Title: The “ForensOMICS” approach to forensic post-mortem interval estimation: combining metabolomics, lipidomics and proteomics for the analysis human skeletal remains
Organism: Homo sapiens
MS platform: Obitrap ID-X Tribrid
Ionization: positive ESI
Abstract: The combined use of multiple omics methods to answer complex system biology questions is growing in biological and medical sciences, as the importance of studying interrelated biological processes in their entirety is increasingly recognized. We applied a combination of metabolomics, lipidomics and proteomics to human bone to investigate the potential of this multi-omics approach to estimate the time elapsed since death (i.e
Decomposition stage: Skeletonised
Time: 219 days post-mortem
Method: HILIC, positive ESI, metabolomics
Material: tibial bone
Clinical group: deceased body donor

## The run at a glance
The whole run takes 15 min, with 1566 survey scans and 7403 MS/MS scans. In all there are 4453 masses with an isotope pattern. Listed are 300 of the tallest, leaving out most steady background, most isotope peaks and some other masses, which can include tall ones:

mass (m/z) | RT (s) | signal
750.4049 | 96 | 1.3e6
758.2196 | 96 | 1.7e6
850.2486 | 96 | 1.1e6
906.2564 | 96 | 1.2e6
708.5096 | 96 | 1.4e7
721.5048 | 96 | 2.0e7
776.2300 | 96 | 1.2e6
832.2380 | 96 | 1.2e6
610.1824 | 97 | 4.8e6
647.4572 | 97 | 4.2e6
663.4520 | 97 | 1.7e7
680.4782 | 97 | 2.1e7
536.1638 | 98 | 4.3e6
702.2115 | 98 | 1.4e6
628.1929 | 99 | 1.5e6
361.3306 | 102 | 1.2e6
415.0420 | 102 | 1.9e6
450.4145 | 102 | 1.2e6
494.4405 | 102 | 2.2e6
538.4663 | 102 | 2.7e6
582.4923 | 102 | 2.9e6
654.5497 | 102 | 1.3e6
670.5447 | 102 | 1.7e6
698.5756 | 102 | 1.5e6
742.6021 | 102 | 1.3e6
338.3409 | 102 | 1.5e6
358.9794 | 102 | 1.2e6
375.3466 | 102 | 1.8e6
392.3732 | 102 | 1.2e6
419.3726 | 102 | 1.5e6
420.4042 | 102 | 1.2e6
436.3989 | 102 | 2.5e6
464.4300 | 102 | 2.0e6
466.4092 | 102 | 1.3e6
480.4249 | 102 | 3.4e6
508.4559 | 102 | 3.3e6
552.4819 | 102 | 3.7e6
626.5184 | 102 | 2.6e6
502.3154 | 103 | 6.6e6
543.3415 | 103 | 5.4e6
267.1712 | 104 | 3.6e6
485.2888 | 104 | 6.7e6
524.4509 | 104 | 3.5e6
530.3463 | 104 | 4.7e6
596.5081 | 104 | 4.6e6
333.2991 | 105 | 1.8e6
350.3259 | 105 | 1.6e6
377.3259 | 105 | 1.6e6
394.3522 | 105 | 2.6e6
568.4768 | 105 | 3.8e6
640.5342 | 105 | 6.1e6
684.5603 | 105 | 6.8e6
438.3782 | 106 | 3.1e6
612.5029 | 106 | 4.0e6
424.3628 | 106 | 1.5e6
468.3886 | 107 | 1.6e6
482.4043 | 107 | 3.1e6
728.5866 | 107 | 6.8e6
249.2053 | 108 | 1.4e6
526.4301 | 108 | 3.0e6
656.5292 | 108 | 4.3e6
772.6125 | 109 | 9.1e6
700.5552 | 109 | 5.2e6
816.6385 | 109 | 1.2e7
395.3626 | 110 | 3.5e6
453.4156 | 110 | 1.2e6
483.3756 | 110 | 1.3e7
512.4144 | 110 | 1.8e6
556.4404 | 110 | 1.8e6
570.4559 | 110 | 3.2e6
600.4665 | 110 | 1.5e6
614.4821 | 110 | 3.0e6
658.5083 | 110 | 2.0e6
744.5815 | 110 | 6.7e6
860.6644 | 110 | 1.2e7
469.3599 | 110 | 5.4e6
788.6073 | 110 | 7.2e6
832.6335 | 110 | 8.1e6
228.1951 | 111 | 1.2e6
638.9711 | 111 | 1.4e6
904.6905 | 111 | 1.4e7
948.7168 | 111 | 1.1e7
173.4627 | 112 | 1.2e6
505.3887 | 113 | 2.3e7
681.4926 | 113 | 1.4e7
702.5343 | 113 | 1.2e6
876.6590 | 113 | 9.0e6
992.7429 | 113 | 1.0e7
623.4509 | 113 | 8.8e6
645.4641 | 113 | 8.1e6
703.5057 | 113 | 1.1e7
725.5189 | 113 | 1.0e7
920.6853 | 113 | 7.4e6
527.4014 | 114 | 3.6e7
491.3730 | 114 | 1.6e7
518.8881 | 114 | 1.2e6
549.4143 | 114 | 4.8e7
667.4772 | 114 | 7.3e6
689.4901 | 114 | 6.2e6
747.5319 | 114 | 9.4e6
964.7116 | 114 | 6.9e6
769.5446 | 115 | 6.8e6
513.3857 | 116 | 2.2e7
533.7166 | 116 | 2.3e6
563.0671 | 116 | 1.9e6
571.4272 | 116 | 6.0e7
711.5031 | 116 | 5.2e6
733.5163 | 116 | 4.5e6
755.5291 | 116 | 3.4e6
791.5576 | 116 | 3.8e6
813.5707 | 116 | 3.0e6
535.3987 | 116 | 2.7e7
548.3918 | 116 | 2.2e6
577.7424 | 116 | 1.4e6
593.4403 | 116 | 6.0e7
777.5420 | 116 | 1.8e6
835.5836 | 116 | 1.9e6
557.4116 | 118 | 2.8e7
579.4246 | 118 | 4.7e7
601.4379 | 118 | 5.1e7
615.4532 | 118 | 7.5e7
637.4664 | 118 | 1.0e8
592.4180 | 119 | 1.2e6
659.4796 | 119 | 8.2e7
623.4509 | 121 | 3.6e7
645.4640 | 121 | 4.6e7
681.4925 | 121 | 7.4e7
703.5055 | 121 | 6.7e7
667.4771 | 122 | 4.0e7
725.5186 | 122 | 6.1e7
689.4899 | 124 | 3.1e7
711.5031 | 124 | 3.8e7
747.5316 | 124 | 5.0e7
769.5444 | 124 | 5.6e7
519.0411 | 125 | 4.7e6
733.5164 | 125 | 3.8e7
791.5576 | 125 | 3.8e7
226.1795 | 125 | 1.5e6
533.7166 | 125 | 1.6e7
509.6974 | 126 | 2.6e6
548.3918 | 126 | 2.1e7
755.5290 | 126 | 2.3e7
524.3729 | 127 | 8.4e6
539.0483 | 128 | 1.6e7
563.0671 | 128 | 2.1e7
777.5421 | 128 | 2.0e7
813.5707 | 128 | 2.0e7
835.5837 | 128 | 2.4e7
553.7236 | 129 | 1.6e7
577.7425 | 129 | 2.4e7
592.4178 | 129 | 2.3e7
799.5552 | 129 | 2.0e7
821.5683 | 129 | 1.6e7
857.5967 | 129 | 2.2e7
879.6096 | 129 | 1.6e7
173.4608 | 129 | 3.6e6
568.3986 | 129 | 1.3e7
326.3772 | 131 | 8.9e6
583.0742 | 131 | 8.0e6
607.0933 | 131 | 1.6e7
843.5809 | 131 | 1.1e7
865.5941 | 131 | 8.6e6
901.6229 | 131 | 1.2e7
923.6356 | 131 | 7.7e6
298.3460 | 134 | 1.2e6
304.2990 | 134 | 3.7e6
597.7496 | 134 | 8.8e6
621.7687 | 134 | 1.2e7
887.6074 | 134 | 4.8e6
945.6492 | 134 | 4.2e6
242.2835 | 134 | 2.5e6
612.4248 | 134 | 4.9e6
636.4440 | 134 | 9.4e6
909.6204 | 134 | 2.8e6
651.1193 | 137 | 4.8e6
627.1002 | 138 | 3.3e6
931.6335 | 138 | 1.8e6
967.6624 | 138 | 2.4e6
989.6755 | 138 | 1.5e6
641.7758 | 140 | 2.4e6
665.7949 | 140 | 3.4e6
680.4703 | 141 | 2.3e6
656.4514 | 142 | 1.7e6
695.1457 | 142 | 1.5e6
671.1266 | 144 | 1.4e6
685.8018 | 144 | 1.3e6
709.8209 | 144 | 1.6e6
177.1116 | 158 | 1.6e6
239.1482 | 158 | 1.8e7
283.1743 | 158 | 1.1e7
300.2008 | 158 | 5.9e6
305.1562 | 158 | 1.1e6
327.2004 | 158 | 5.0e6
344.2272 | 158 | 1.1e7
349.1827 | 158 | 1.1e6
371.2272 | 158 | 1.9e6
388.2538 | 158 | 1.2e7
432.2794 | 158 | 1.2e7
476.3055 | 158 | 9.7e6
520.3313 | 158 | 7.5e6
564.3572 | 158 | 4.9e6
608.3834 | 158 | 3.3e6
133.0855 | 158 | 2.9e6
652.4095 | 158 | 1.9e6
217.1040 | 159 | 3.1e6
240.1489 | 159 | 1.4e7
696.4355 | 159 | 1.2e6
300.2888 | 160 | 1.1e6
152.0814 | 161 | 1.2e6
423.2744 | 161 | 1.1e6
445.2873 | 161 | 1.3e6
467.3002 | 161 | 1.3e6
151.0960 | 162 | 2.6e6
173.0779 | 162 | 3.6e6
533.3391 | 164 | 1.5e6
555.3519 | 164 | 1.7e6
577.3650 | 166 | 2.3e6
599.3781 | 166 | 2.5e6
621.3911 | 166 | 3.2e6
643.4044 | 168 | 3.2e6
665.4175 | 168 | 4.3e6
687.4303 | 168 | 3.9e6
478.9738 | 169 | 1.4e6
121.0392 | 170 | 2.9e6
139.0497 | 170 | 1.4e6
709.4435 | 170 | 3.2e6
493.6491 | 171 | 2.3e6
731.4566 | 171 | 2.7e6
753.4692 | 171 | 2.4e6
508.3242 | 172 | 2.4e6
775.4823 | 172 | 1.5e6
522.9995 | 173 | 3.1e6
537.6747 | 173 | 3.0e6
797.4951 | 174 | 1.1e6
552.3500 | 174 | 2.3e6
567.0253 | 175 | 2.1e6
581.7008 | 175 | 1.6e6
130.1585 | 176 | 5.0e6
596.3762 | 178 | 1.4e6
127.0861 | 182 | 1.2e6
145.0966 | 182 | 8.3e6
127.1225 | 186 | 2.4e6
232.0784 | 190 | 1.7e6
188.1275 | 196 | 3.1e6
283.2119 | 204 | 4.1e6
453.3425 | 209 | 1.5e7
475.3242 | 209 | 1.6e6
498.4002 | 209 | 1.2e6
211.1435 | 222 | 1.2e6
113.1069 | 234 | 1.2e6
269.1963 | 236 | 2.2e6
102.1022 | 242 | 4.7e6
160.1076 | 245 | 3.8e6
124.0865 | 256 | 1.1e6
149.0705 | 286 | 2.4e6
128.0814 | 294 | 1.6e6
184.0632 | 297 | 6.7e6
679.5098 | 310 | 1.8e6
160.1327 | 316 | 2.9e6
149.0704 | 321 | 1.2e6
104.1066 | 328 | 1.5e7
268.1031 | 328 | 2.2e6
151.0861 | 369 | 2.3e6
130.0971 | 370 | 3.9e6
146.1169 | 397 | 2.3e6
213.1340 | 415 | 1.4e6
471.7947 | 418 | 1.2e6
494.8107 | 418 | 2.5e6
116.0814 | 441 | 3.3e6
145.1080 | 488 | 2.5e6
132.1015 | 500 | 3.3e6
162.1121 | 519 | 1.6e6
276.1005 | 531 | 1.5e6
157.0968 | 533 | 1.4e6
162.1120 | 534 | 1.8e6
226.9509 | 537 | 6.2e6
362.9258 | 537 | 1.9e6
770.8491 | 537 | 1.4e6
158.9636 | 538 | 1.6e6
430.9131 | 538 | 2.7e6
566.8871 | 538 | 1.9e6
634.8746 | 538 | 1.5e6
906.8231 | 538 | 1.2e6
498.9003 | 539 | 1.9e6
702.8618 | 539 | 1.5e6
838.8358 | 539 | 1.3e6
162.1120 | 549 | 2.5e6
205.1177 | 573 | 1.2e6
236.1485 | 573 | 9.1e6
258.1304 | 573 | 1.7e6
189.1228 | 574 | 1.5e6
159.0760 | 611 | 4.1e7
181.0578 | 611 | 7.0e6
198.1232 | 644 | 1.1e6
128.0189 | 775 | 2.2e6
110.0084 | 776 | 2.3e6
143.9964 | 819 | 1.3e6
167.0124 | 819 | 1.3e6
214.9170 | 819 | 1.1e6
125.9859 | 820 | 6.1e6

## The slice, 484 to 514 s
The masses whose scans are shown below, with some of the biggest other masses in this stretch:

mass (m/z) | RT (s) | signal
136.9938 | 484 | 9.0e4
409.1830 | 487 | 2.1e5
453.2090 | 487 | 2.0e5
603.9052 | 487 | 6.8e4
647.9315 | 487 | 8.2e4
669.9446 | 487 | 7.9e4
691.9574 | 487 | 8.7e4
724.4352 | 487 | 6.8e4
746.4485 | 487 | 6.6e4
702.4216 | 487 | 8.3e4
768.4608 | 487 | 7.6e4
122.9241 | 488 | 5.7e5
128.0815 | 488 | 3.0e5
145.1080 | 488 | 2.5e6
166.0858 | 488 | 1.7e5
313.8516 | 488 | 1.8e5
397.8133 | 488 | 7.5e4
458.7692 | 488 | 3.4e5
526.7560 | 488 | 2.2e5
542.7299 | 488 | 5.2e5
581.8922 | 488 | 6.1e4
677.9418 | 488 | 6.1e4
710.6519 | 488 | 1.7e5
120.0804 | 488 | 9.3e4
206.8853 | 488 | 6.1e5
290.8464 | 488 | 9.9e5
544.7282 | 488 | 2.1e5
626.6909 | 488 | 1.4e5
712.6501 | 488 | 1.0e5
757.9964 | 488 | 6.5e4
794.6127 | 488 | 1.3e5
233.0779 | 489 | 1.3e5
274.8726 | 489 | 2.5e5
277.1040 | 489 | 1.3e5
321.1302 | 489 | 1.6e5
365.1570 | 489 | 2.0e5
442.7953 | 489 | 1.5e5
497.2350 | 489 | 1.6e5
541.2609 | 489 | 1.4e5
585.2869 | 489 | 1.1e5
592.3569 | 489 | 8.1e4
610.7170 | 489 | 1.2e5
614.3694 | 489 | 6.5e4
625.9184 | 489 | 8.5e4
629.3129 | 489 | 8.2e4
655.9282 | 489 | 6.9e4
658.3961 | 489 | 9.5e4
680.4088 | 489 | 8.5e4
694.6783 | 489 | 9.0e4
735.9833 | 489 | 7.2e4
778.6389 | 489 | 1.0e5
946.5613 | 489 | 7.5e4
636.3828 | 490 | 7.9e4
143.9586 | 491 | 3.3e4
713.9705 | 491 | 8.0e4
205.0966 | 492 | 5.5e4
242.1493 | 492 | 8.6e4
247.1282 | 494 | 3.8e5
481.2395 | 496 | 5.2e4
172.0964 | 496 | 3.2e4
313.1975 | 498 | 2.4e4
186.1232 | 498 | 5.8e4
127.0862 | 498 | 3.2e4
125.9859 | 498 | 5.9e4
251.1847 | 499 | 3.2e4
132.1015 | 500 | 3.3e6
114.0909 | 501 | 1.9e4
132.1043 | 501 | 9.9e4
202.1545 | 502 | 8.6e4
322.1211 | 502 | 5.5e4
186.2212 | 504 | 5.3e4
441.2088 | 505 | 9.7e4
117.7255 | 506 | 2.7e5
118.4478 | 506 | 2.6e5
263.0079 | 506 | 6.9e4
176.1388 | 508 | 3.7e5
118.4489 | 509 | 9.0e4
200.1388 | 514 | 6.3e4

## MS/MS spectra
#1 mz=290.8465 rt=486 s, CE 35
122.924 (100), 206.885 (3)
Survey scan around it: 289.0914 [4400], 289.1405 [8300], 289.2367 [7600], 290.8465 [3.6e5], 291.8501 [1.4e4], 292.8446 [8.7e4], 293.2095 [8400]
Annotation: Reads as inorganic or metal-containing ion. (p = 0.65)

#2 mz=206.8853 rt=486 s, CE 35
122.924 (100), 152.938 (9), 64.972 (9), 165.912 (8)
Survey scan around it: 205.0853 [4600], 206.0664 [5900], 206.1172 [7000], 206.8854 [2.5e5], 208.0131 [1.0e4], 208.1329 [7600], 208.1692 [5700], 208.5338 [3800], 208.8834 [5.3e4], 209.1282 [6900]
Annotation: Reads as inorganic or metal-containing ion. (p = 0.65)

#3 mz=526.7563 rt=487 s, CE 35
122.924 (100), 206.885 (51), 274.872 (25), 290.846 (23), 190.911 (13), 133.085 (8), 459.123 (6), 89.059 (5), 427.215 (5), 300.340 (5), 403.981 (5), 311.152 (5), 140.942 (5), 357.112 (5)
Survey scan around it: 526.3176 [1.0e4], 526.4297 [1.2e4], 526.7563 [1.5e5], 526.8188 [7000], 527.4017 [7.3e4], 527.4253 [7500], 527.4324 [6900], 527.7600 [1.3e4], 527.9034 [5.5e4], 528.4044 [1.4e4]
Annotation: Reads as inorganic or metal-containing ion. (p = 0.80)

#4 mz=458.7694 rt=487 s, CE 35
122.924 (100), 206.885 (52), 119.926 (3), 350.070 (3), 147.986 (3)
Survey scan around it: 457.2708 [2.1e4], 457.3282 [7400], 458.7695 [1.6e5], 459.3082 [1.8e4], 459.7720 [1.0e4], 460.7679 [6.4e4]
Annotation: Reads as inorganic or metal-containing ion. (p = 0.65)

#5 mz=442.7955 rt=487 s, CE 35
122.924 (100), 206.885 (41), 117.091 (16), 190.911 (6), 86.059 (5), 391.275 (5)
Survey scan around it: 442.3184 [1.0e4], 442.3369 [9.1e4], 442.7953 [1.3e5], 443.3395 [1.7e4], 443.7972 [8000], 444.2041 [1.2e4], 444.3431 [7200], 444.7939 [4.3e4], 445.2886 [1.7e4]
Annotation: Reads as inorganic or metal-containing ion. (p = 0.80)

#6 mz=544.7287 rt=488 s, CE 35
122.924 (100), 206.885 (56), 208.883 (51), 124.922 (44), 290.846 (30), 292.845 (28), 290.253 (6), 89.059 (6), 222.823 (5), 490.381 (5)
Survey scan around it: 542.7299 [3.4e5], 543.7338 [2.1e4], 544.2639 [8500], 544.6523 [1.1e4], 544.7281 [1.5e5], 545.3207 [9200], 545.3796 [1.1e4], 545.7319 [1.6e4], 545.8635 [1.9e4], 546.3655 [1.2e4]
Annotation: Reads as inorganic or metal-containing ion. (p = 0.80)

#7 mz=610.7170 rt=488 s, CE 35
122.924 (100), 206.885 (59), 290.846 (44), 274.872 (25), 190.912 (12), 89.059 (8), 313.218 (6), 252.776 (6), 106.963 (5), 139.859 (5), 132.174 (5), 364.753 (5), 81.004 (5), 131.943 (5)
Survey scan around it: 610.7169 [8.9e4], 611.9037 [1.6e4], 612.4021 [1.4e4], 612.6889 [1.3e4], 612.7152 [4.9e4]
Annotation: Reads as inorganic or metal-containing ion. (p = 0.80)

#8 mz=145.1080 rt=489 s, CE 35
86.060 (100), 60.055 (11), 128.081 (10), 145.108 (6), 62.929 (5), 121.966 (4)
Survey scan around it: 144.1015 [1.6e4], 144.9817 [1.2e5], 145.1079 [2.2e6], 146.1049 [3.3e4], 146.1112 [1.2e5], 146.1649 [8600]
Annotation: [M+H]+ of C5H12N4O, probably 4-guanidinobutanamide, NC(=O)CCCN=C(N)N. (p = 0.82).
Peak assignments: m/z 86.060 C4H8NO+ | m/z 128.081 C5H10N3O+ | m/z 145.108 C5H13N4O+ precursor
Structure candidates for C5H12N4O [M+H]+, most likely first: 82% 4-guanidinobutanamide, NC(=O)CCCN=C(N)N | 18% other

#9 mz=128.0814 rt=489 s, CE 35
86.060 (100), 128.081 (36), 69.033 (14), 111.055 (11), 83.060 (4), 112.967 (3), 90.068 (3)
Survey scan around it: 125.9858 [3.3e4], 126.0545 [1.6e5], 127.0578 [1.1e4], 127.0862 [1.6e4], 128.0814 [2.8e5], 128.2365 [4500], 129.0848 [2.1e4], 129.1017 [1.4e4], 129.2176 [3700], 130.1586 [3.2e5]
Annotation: Comes out with scan 8, and together they fit one molecule, C5H12N4O, as [M+H]+ there and [M+H-NH3]+ here. That would make the ion C5H10N3O+.
Peak assignments: m/z 69.033 C4H5O+ | m/z 83.060 C4H7N2+ | m/z 86.060 C4H8NO+ | m/z 111.055 C5H7N2O+ | m/z 128.081 C5H10N3O+ precursor

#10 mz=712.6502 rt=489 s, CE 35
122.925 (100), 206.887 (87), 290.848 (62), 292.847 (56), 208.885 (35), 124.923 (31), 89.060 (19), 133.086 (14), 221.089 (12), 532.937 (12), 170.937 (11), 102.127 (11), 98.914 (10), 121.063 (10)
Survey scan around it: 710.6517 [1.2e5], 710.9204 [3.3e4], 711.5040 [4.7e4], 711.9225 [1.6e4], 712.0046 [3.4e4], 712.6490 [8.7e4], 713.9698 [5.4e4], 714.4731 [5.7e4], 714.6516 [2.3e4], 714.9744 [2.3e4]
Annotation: Unassigned.

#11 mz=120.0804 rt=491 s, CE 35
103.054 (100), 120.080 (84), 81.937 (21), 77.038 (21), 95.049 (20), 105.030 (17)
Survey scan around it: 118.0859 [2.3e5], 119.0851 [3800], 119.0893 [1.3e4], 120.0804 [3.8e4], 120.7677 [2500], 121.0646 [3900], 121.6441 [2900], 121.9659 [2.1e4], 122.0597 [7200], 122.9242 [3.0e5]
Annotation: Composition C8H10N+; not identified further. (p = 1.00).
Peak assignments: m/z 77.038 C6H5+ | m/z 103.054 C8H7+ | m/z 120.080 C8H10N+ precursor

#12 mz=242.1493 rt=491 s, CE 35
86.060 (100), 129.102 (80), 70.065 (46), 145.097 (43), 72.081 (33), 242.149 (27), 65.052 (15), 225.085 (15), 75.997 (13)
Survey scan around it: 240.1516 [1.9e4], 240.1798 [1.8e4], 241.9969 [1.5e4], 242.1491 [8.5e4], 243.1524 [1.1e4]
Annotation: Likely O=C(NCC(=O)N1CCCC1)C1CC(O)CN1 or a close isomer (C11H19N3O3, [M+H]+). (p = 0.73). Class: Carboxylic acids and derivatives.
Peak assignments: m/z 70.065 C4H8N+ | m/z 72.081 C4H10N+ | m/z 86.060 C4H8NO+ | m/z 129.102 C6H13N2O+ | m/z 145.097 C6H13N2O2+ | m/z 242.149 C11H20N3O3+ precursor

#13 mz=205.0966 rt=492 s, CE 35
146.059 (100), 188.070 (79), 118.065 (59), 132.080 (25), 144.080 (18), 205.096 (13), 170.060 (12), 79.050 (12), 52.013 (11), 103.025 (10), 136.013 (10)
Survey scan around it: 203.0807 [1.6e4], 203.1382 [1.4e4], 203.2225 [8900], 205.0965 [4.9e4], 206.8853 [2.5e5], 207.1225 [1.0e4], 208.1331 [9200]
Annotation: C11H12N2O2, seen as [M+H]+. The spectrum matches Tryptophan, NC(Cc1c[nH]c2ccccc12)C(=O)O (MSI level 2). Could also be O=C(O)CNCc1c[nH]c2ccccc12. (Organoheterocyclic compounds > Indoles and derivatives).
Peak assignments: m/z 118.065 C8H8N+ | m/z 132.080 C9H10N+ | m/z 144.080 C10H10N+ | m/z 146.059 C9H8NO+ | m/z 170.060 C11H8NO+ | m/z 188.070 C11H10NO2+ | m/z 205.096 C11H13N2O2+ precursor

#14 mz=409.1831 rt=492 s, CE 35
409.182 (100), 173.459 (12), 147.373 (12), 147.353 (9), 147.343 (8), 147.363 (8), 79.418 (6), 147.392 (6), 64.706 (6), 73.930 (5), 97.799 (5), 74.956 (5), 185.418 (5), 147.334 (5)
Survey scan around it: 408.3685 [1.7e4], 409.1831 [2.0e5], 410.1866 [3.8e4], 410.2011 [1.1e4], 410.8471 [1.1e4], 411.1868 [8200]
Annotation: Best ion formula, uncertain: C17H30KN4O5+. Another ion of the same compound would help confirm this.

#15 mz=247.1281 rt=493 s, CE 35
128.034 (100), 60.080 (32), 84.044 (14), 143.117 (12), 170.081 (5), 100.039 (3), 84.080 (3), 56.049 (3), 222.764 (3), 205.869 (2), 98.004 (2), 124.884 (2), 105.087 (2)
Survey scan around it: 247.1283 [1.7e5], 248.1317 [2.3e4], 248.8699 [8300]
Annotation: Best ion formula, uncertain: C10H19N2O5+. (p = 0.80).
Peak assignments: m/z 60.080 C3H10N+ | m/z 84.044 C4H6NO+ | m/z 128.034 C5H6NO3+ | m/z 143.117 C7H15N2O+ | m/z 170.081 C8H12NO3+

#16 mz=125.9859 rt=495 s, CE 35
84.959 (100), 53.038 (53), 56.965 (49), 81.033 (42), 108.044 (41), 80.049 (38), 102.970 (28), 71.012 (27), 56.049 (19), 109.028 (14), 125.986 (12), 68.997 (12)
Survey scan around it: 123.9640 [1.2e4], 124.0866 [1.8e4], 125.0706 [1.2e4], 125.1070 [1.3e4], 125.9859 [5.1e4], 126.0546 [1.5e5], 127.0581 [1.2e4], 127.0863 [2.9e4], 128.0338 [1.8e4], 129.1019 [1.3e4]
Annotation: Not annotated. The spectrum may be mixed.

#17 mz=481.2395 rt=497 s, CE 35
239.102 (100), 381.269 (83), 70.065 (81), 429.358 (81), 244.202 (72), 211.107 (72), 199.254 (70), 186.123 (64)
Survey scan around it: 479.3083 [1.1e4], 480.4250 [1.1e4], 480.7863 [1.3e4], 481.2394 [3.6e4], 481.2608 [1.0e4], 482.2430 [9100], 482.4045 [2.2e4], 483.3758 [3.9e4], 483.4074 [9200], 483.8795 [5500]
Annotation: Likely formula C21H32N6O7 ([M+H]+, ion C21H33N6O7+). A better scan would help confirm this. (p = 0.85).
Peak assignments: m/z 70.065 C4H8N+ | m/z 186.123 C8H16N3O2+ | m/z 211.107 C10H15N2O3+
Structure candidates for C21H32N6O7 [M+H]+, most likely first: 18% CC(NC(=O)C1CCCN1C(=O)CNC(=O)C1CC(O)CN1C(=O)C1CCCN1C=O)C(N)=O (in silico) | 82% other

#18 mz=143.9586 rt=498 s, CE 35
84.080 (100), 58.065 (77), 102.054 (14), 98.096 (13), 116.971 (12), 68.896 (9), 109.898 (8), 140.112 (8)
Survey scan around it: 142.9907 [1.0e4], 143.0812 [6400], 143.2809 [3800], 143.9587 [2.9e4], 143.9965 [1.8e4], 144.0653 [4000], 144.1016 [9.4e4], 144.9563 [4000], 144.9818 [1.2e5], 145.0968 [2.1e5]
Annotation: No annotation. The spectrum may be mixed.

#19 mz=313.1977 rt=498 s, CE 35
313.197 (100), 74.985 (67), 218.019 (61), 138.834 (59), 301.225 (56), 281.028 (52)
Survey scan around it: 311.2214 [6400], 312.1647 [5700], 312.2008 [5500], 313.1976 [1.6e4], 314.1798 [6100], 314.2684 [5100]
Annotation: Best ion formula, uncertain: C13H25N6O3+. A better scan would help confirm this. Some main peaks are unassigned, so the spectrum may be mixed.

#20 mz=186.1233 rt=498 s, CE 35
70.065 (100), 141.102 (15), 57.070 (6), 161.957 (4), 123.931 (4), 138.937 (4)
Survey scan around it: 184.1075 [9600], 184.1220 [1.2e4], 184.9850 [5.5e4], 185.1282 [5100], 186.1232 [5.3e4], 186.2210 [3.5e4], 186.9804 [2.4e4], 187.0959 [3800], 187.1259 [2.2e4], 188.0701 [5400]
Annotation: Losses from the precursor: CH3NO to 141.102.

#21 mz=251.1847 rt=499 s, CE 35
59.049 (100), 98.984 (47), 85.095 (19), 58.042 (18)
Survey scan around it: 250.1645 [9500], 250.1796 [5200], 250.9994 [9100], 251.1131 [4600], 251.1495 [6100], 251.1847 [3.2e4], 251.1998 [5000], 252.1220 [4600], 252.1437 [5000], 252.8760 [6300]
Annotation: Best ion formula, uncertain: C12H27O5+. (p = 0.52).
Peak assignments: m/z 59.049 C3H7O+
Structure candidates for C12H26O5 [M+H]+, most likely first: 41% Tetrapropylene glycol, CC(O)COC(C)COC(C)COC(C)CO | 59% other

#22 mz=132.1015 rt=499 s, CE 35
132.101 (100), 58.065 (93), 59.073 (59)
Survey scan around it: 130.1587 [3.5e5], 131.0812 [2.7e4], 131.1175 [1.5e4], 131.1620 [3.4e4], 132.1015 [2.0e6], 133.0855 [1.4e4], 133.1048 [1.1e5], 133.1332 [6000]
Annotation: Composition C6H14NO2+; not identified further. (p = 1.00).
Peak assignments: m/z 58.065 C3H8N+ | m/z 132.101 C6H14NO2+ precursor
Structure candidates for C6H13NO2 [M+H]+, most likely first: 27% Alanine betaine, CC(C(=O)[O-])[N+](C)(C)C | 73% other

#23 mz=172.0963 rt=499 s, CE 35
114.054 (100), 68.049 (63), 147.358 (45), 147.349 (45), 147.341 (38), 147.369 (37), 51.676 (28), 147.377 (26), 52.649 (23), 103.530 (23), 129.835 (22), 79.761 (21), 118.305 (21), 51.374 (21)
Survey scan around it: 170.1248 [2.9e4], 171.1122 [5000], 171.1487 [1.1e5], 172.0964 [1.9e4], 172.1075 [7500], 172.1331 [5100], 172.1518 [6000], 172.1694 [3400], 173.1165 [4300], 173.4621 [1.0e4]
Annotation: Likely formula C8H13NO3 ([M+H]+, ion C8H14NO3+). Some main peaks are unassigned, so the spectrum may be mixed. The spectrum may be mixed.

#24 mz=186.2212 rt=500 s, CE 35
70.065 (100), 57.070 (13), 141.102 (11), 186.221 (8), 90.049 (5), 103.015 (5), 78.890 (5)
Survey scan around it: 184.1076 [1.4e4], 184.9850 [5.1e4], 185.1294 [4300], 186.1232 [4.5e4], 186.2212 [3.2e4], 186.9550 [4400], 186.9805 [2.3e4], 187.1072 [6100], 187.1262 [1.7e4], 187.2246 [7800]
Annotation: Composition C12H28N+; not identified further. The spectrum may be mixed.

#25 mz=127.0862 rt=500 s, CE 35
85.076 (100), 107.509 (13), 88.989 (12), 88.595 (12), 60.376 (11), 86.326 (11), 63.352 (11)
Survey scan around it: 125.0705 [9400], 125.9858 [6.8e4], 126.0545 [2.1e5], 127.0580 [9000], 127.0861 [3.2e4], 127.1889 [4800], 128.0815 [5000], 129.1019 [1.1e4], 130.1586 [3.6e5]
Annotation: Likely formula C6H10N2O ([M+H]+, ion C6H11N2O+). A better scan would help confirm this. (p = 0.84).
Peak assignments: m/z 85.076 C4H9N2+

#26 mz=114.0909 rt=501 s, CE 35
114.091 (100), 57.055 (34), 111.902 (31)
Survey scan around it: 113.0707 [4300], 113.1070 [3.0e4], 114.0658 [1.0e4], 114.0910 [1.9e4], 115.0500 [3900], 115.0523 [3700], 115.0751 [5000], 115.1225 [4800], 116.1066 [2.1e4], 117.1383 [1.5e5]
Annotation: Best ion formula, uncertain: C6H12NO+. Another ion of the same compound would help confirm this.

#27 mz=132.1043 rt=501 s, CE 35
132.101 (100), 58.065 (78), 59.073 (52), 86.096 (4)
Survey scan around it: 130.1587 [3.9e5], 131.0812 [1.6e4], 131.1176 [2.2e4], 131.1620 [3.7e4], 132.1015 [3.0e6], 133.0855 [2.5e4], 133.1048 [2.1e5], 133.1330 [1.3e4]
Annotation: Likely formula C6H13NO2 ([M+H]+, ion C6H14NO2+). (p = 0.81).
Peak assignments: m/z 58.065 C3H8N+ | m/z 86.096 C5H12N+ | m/z 132.101 C6H14NO2+ precursor

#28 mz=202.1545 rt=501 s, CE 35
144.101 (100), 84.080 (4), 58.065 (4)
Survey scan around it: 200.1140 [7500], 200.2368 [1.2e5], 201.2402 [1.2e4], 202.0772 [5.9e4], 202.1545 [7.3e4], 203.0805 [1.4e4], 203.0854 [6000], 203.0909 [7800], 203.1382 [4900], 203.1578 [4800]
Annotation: Composition C9H20N3O2+; not identified further. (p = 0.97).
Peak assignments: m/z 84.080 C5H10N+ | m/z 144.101 C7H14NO2+

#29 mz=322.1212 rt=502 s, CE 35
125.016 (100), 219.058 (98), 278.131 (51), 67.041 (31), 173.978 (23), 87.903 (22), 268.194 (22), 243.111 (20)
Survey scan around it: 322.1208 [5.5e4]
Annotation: Best ion formula, uncertain: C15H20N3O3S+. (p = 0.78).
Peak assignments: m/z 125.016 C5H5N2S+ | m/z 219.058 C11H11N2OS+ | m/z 243.111 C14H15N2O2+ | m/z 278.131 C14H20N3OS+

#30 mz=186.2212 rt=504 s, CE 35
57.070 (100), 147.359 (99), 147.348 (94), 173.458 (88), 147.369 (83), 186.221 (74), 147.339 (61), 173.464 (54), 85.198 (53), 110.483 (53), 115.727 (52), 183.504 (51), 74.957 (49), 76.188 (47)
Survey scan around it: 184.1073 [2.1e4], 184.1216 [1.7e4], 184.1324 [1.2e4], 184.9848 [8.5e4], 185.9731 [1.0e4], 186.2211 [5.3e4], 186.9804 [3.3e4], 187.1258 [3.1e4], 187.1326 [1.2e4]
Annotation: Composition C12H28N+; not identified further. A better scan would help confirm this. Some main peaks are unassigned, so the spectrum may be mixed.

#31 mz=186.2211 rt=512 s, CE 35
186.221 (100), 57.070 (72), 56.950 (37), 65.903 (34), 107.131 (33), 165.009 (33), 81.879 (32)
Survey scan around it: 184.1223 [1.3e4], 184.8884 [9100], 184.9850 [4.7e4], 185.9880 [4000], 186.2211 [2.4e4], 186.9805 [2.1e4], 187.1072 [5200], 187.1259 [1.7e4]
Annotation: Composition C12H28N+; not identified further.

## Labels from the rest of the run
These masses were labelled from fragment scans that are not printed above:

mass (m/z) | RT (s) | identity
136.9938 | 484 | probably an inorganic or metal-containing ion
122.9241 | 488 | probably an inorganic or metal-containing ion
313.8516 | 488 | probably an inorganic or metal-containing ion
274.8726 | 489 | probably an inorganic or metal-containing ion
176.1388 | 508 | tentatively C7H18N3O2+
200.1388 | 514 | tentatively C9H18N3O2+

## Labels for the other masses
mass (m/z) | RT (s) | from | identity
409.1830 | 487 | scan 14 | tentatively C17H30KN4O5+
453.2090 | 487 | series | likely a PEG-type polymer or detergent, one of a series 44.026 Da apart in neutral mass
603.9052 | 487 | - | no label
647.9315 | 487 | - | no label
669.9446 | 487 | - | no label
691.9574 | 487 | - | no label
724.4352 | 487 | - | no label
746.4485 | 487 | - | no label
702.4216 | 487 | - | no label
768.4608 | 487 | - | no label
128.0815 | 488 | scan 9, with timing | probably [M+H-NH3]+ of the molecule that gives 145.1080 (likely 4-guanidinobutanamide)
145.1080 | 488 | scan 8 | likely 4-guanidinobutanamide, C5H12N4O [M+H]+
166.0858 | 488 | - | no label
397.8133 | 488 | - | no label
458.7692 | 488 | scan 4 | probably an inorganic or metal-containing ion
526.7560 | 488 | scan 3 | probably an inorganic or metal-containing ion
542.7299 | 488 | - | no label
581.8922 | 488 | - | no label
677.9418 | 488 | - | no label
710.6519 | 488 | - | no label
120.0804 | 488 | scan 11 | C8H10N+
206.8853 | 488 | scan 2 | probably an inorganic or metal-containing ion
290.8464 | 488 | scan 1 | probably an inorganic or metal-containing ion
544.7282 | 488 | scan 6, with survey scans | probably an isotope peak of 542.7299
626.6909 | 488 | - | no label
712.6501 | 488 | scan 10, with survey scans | probably an isotope peak of 710.6519
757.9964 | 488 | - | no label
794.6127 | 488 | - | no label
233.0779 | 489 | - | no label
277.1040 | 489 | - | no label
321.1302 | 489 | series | likely a PEG-type polymer or detergent, one of a series 44.026 Da apart in neutral mass
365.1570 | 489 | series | likely a PEG-type polymer or detergent, one of a series 44.026 Da apart in neutral mass
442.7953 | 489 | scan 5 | probably an inorganic or metal-containing ion
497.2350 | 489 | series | likely a PEG-type polymer or detergent, one of a series 44.026 Da apart in neutral mass
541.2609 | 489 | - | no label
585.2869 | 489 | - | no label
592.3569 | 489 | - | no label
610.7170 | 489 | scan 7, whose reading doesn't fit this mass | no label
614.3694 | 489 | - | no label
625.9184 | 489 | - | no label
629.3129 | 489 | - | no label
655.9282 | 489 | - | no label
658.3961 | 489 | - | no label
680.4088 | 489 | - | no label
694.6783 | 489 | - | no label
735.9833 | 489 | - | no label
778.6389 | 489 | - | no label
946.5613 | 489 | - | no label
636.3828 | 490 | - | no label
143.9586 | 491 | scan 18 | no label
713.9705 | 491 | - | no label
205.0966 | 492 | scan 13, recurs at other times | putatively Tryptophan or an isomer, C11H12N2O2 [M+H]+ (perhaps background, or a peak's tail)
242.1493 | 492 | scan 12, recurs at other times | likely O=C(NCC(=O)N1CCCC1)C1CC(O)CN1 or an isomer, C11H19N3O3 [M+H]+ (perhaps background, or a peak's tail)
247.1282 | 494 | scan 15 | tentatively C10H19N2O5+
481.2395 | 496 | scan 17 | probably C21H32N6O7 [M+H]+
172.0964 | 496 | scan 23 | probably C8H13NO3 [M+H]+ (the spectrum may be mixed)
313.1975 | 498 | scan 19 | tentatively C13H25N6O3+ (the spectrum may be mixed)
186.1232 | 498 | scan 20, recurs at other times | no label (perhaps background, or a peak's tail)
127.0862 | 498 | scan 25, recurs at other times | probably C6H10N2O [M+H]+ (perhaps background, or a peak's tail)
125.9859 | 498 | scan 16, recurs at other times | no label (perhaps background, or a peak's tail)
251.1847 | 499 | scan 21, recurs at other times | tentatively C12H27O5+ (perhaps background, or a peak's tail)
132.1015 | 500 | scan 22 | C6H14NO2+
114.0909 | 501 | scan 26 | tentatively C6H12NO+
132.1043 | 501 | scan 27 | probably C6H13NO2 [M+H]+
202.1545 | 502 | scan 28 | C9H20N3O2+
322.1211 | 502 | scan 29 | tentatively C15H20N3O3S+
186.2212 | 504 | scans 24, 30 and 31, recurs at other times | probably C12H28N+ (the spectrum may be mixed) (perhaps background, or a peak's tail)
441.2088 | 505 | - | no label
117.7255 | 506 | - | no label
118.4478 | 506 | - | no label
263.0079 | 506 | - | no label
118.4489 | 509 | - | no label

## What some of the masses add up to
- At 488 s, 2 masses probably come from one molecule, likely 4-guanidinobutanamide (C5H12N4O): 145.1080 [M+H]+ and 128.0815 [M+H-NH3]+.